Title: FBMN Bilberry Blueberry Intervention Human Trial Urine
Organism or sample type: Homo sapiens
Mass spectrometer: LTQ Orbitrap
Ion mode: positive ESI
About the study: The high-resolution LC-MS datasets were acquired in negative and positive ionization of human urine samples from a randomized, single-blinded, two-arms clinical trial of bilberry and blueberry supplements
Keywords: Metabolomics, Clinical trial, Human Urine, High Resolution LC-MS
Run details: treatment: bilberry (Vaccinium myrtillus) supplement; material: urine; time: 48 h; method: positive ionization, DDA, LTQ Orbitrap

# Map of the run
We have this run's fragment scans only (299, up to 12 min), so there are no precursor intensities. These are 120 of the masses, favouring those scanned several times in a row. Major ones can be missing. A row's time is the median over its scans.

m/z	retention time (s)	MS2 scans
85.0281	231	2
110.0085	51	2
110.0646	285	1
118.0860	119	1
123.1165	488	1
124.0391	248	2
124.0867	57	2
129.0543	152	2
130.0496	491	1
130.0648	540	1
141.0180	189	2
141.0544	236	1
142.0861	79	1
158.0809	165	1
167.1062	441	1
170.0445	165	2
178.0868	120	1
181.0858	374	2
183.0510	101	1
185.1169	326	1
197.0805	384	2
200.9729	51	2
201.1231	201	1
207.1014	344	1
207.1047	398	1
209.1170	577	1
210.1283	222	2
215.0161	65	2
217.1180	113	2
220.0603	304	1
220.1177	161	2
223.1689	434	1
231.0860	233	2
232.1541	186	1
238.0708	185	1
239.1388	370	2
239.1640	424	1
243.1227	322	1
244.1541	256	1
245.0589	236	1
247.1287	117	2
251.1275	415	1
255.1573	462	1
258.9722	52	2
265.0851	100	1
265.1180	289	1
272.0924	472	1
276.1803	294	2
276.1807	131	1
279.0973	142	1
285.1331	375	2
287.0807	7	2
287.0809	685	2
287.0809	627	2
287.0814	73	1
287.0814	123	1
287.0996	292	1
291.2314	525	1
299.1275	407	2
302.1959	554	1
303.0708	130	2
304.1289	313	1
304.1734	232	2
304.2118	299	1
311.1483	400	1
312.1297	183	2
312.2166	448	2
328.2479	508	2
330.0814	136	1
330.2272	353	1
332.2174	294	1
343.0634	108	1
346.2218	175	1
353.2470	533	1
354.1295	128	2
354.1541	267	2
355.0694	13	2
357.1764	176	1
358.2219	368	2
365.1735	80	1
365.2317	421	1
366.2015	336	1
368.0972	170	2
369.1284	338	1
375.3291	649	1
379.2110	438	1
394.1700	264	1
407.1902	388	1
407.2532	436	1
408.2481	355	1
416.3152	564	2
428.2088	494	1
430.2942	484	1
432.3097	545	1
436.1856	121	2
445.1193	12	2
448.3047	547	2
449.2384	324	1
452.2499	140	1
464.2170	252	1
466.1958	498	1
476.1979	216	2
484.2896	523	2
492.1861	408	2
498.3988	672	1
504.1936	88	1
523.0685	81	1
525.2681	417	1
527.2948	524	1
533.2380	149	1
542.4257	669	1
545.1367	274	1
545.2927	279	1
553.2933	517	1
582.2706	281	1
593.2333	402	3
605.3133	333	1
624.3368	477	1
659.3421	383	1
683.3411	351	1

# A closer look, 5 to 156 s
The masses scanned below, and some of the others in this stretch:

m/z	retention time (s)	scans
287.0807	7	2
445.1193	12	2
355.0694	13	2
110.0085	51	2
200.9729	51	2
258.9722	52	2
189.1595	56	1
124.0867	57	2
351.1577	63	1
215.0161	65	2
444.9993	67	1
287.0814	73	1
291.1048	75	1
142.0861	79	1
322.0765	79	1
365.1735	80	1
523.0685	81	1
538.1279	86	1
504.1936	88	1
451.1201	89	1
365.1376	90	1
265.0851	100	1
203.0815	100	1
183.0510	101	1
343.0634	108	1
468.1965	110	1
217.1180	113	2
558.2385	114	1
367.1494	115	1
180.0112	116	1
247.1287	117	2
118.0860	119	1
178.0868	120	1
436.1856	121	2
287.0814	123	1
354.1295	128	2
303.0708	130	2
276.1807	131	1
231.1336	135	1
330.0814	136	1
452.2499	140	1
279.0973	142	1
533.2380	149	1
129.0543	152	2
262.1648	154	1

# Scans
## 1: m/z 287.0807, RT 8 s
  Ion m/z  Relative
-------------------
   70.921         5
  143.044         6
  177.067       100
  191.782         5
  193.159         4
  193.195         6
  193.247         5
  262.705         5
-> Formula candidates: C9H21O6P2+, score 0.41.

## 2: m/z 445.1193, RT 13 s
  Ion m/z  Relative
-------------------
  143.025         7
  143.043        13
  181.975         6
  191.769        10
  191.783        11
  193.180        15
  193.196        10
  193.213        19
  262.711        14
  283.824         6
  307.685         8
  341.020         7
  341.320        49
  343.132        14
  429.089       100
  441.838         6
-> Likely siloxane background ion. This scan alone may not settle the call. (p = 0.93)

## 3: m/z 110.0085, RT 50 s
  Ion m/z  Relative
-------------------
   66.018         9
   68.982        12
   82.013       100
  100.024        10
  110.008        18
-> Likely magnesium adduct ion: MgC3H4NO2+. (p = 0.71)

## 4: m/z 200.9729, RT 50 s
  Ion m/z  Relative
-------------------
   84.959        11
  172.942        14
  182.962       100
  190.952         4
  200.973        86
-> Likely inorganic or metal-containing ion. (p = 0.80)

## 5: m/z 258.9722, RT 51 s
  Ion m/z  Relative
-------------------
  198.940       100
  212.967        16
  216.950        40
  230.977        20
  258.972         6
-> Likely inorganic or metal-containing ion. (p = 0.80)

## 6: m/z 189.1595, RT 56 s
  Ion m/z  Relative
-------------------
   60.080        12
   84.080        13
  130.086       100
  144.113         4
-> Assigned ions: 130.086 C6H12NO2+, 84.080 C5H10N+, 60.080 C3H10N+. Composition C9H21N2O2+; not identified further. (p = 1.00)

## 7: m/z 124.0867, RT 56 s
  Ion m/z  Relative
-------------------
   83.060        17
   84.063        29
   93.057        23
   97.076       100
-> Fragments: 97.076 C5H9N2+, 83.060 C4H7N2+. C6H10N3+; most likely C6H9N3 as [M+H]+. No structure assigned. (p = 0.91)

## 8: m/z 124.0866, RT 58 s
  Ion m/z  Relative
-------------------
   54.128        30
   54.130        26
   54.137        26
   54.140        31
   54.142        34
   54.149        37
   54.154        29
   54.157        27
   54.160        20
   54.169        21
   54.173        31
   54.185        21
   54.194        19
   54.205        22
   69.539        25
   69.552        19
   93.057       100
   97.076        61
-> Composition C6H10N3+; not identified further. This scan alone may not settle the call. Some main peaks are unassigned, so the spectrum may be mixed.

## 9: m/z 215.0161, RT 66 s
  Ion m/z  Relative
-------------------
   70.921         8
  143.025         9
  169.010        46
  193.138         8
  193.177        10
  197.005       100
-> Fragment formulas: 197.005 C6H6NaO6+, 169.010 C5H6NaO5+. Tentatively Citric acid, O=C(O)CC(O)(CC(=O)O)C(=O)O (C6H8O7, [M+Na]+). (p = 0.65).
Candidates for C6H8O7 [M+Na]+, with the chance of each:
- 0.65 Citric acid, O=C(O)CC(O)(CC(=O)O)C(=O)O
- 0.05 2-(dioxiran-3-ylmethyl)-2-hydroxybutanedioic acid, O=C(O)CC(O)(CC1OO1)C(=O)O
- 0.30 not listed

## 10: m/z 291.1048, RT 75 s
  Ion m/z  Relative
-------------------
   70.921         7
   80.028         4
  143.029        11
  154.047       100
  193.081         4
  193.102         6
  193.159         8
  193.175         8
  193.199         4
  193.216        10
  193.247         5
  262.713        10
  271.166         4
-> Tentatively N-Acetyl-L-carnosine, CC(=O)NCCC(=O)NC(Cc1cnc[nH]1)C(=O)O (C11H16N4O4, [M+Na]+). Another ion of the same compound would help confirm this. (p = 0.54)

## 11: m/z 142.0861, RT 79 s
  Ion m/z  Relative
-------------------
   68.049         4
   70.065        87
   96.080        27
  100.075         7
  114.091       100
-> Composition C7H12NO2+; not identified further. (p = 1.00).
Candidates for C7H11NO2 [M+H]+, with the chance of each:
- 0.27 CC1OC(=O)C2CCCN12
- 0.73 not listed

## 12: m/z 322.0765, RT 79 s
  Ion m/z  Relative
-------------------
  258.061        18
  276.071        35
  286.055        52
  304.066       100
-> Peaks explained: 304.066 C11H14NO9+, 286.055 C11H12NO8+. C11H16NO10+; most likely C11H15NO10 as [M+H]+. No structure assigned. (p = 0.97)

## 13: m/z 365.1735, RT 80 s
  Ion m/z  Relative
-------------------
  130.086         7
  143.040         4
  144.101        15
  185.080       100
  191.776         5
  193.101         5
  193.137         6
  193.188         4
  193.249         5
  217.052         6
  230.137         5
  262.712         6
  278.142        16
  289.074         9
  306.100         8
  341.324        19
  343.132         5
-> Formula candidates: C15H29N2O6S+, score 0.36.

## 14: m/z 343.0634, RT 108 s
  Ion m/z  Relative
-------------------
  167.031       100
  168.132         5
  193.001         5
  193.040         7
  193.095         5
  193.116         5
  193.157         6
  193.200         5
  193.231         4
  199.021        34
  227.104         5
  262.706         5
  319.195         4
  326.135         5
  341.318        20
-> Tentative composition C12H16NaO10+. (p = 0.88)

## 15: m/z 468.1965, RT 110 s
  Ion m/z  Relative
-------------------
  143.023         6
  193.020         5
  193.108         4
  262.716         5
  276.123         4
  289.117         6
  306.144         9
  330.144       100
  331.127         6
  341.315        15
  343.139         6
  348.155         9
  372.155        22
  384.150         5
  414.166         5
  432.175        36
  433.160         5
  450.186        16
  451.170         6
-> Formula candidates: C21H30N3O9+, score 0.78. The first would be C21H29N3O9 as [M+H]+. Losses from the precursor: H2O to 450.186, 2 H2O to 432.175.

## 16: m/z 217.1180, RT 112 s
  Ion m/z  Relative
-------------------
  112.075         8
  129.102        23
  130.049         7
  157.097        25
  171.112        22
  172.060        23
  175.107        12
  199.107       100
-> C9H17N2O4+; most likely C9H16N2O4 as [M+H]+. No structure assigned. (p = 0.98).
Candidates for C9H16N2O4 [M+H]+, with the chance of each:
- 0.15 N-acetyltheanine, CCNC(=O)CCC(NC(C)=O)C(=O)O
- 0.85 not listed

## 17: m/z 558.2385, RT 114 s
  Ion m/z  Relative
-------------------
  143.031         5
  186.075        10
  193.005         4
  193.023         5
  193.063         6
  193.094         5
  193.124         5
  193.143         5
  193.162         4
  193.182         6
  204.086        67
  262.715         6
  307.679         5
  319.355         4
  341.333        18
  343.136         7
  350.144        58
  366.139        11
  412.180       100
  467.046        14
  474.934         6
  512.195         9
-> C22H40NO15+; most likely C22H39NO15 as [M+H]+. No structure assigned. (p = 0.92). Likely class: Organooxygen compounds.
Candidates for C22H39NO15 [M+H]+, with the chance of each:
- 0.15 CCOC1OC(CO)C(OC2OC(CO)C(O)C(O)C2O)C(OC2OC(C)C(O)C(O)C2O)C1NC(C)=O
- 0.05 CCOC1OC(CO)C(OC2OC(C)C(O)C(O)C2O)C(OC2OC(CO)C(O)C(O)C2O)C1NC(C)=O
- 0.80 not listed

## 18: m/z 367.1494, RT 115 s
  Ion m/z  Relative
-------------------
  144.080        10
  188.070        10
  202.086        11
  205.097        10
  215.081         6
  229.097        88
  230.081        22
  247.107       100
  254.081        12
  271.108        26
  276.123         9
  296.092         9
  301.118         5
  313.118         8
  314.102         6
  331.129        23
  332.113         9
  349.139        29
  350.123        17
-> Level 3: C17H22N2O7 | [M+H]+ | Tryptophan 2-C-mannoside or isomer | NC(Cc1c(C2OC(CO)C(O)C(O)C2O)[nH]c2ccccc12)C(=O)O

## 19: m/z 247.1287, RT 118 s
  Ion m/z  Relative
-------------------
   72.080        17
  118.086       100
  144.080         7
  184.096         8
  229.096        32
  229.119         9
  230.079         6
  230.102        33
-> Tentatively gamma-glutamylvaline, CC(C)C(NC(=O)CCC(N)C(=O)O)C(=O)O (C10H18N2O5, [M+H]+). (p = 0.52).
Candidates for C10H18N2O5 [M+H]+, with the chance of each:
- 0.52 gamma-glutamylvaline, CC(C)C(NC(=O)CCC(N)C(=O)O)C(=O)O
- 0.08 2-amino-5-[[(1S)-1-carboxybutyl]amino]-5-oxopentanoic acid, CCCC(NC(=O)CCC(N)C(=O)O)C(=O)O
- 0.40 not listed

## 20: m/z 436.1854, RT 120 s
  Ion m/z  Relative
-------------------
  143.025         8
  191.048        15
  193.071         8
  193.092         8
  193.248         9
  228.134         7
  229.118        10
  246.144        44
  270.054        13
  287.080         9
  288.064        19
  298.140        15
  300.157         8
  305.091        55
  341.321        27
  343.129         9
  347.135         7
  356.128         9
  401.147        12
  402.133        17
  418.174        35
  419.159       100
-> C16H30N5O7S+; most likely C16H29N5O7S as [M+H]+. No structure assigned. (p = 0.94).
Candidates for C16H29N5O7S [M+H]+, with the chance of each:
- 0.06 CC(C)CC(NC(=O)C(CC(N)=O)NC(=O)C(CO)NC(=O)C(N)CS)C(=O)O (in silico)
- 0.04 CCC(C)C(NC(=O)C(CC(N)=O)NC(=O)C(CO)NC(=O)C(N)CS)C(=O)O (in silico)
- 0.90 not listed

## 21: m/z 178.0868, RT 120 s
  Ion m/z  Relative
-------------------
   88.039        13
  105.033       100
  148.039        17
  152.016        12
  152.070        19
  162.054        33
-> Not annotated.

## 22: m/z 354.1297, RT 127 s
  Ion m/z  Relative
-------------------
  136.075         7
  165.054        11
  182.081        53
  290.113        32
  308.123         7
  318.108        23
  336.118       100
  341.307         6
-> Fragment formulas: 336.118 C15H18N3O6+, 318.108 C15H16N3O5+, 290.113 C14H16N3O4+, 182.081 C9H12NO3+, 165.054 C9H9O3+, 136.075 C8H10NO+. [M+H]+ of C15H19N3O7; a weak lead is Asp-Gly-Tyr, NC(CC(=O)O)C(=O)NCC(=O)NC(Cc1ccc(O)cc1)C(=O)O or something close to it. (p = 0.61)

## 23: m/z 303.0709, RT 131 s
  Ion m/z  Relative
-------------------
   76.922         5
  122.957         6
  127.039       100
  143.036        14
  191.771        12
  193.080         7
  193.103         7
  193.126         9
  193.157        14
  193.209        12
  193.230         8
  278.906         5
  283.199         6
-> Tentative composition C12H15O9+. Another ion of the same compound would help confirm this. (p = 0.59)

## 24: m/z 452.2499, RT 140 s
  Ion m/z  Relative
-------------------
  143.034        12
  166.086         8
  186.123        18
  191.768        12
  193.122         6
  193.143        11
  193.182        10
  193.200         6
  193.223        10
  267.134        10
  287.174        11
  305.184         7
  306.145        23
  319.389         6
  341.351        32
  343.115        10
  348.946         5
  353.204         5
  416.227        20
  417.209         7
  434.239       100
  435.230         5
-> Fragment formulas: 434.239 C21H32N5O5+, 416.227 C21H30N5O4+, 287.174 C17H23N2O2+, 267.134 C13H19N2O4+, 186.123 C8H16N3O2+, 143.034 C6H7O4+. Tentative composition C21H34N5O6+. (p = 0.63)

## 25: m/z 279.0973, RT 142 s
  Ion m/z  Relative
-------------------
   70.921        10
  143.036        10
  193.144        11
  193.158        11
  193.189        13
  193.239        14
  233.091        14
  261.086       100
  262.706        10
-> Composition C13H15N2O5+; not identified further. (p = 0.93).
Candidates for C13H14N2O5 [M+H]+, with the chance of each:
- 0.20 3-(6,7-dimethoxy-3-oxo-4H-quinoxalin-2-yl)propanoic acid, COc1cc2nc(CCC(=O)O)c(=O)[nH]c2cc1OC
- 0.80 not listed

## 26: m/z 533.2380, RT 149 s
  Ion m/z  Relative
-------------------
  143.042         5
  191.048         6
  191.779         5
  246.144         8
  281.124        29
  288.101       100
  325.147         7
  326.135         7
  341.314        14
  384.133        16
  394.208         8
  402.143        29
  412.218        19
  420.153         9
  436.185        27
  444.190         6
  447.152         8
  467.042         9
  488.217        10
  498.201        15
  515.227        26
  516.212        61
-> C21H37N6O8S+; most likely C21H36N6O8S as [M+H]+. No structure assigned. (p = 0.97) Likely class: Polypeptides.

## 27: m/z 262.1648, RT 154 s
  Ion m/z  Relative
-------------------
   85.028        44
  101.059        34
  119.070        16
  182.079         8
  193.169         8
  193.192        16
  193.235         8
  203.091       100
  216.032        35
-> Composition C12H24NO5+; not identified further. (p = 0.98)

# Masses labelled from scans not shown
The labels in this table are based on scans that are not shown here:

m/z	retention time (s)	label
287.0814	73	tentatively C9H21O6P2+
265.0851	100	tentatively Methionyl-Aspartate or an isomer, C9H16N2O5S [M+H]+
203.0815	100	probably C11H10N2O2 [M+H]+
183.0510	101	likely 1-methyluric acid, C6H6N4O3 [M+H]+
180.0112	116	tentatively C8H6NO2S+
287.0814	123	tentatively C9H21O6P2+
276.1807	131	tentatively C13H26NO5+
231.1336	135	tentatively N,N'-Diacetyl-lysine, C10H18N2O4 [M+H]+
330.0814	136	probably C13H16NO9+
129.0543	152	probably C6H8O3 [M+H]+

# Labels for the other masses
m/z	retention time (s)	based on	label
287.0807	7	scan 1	unassigned
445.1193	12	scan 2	probably a siloxane background ion
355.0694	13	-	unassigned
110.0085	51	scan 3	probably a magnesium adduct ion
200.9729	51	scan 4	probably an inorganic or metal-containing ion
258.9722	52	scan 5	probably an inorganic or metal-containing ion
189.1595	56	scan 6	C9H21N2O2+
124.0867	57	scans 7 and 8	probably C6H9N3 [M+H]+
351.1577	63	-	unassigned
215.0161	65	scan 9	tentatively Citric acid, C6H8O7 [M+Na]+
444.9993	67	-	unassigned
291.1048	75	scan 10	tentatively N-Acetyl-L-carnosine, C11H16N4O4 [M+Na]+
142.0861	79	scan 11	C7H12NO2+
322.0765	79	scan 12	probably C11H15NO10 [M+H]+
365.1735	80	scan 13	unassigned
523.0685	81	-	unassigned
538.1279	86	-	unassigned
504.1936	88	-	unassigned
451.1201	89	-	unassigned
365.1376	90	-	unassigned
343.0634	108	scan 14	tentatively C12H16NaO10+
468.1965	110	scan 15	unassigned
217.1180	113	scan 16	probably C9H16N2O4 [M+H]+
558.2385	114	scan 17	probably C22H39NO15 [M+H]+
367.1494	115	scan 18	tentatively Tryptophan 2-C-mannoside or an isomer, C17H22N2O7 [M+H]+
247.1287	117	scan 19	tentatively gamma-glutamylvaline, C10H18N2O5 [M+H]+
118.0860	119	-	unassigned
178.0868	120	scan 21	unassigned
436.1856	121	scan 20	probably C16H29N5O7S [M+H]+
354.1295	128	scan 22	tentatively Asp-Gly-Tyr or an isomer, C15H19N3O7 [M+H]+
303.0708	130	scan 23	tentatively C12H15O9+
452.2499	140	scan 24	tentatively C21H34N5O6+
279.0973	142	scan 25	C13H15N2O5+
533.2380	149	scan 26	probably C21H36N6O8S [M+H]+
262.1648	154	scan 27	C12H24NO5+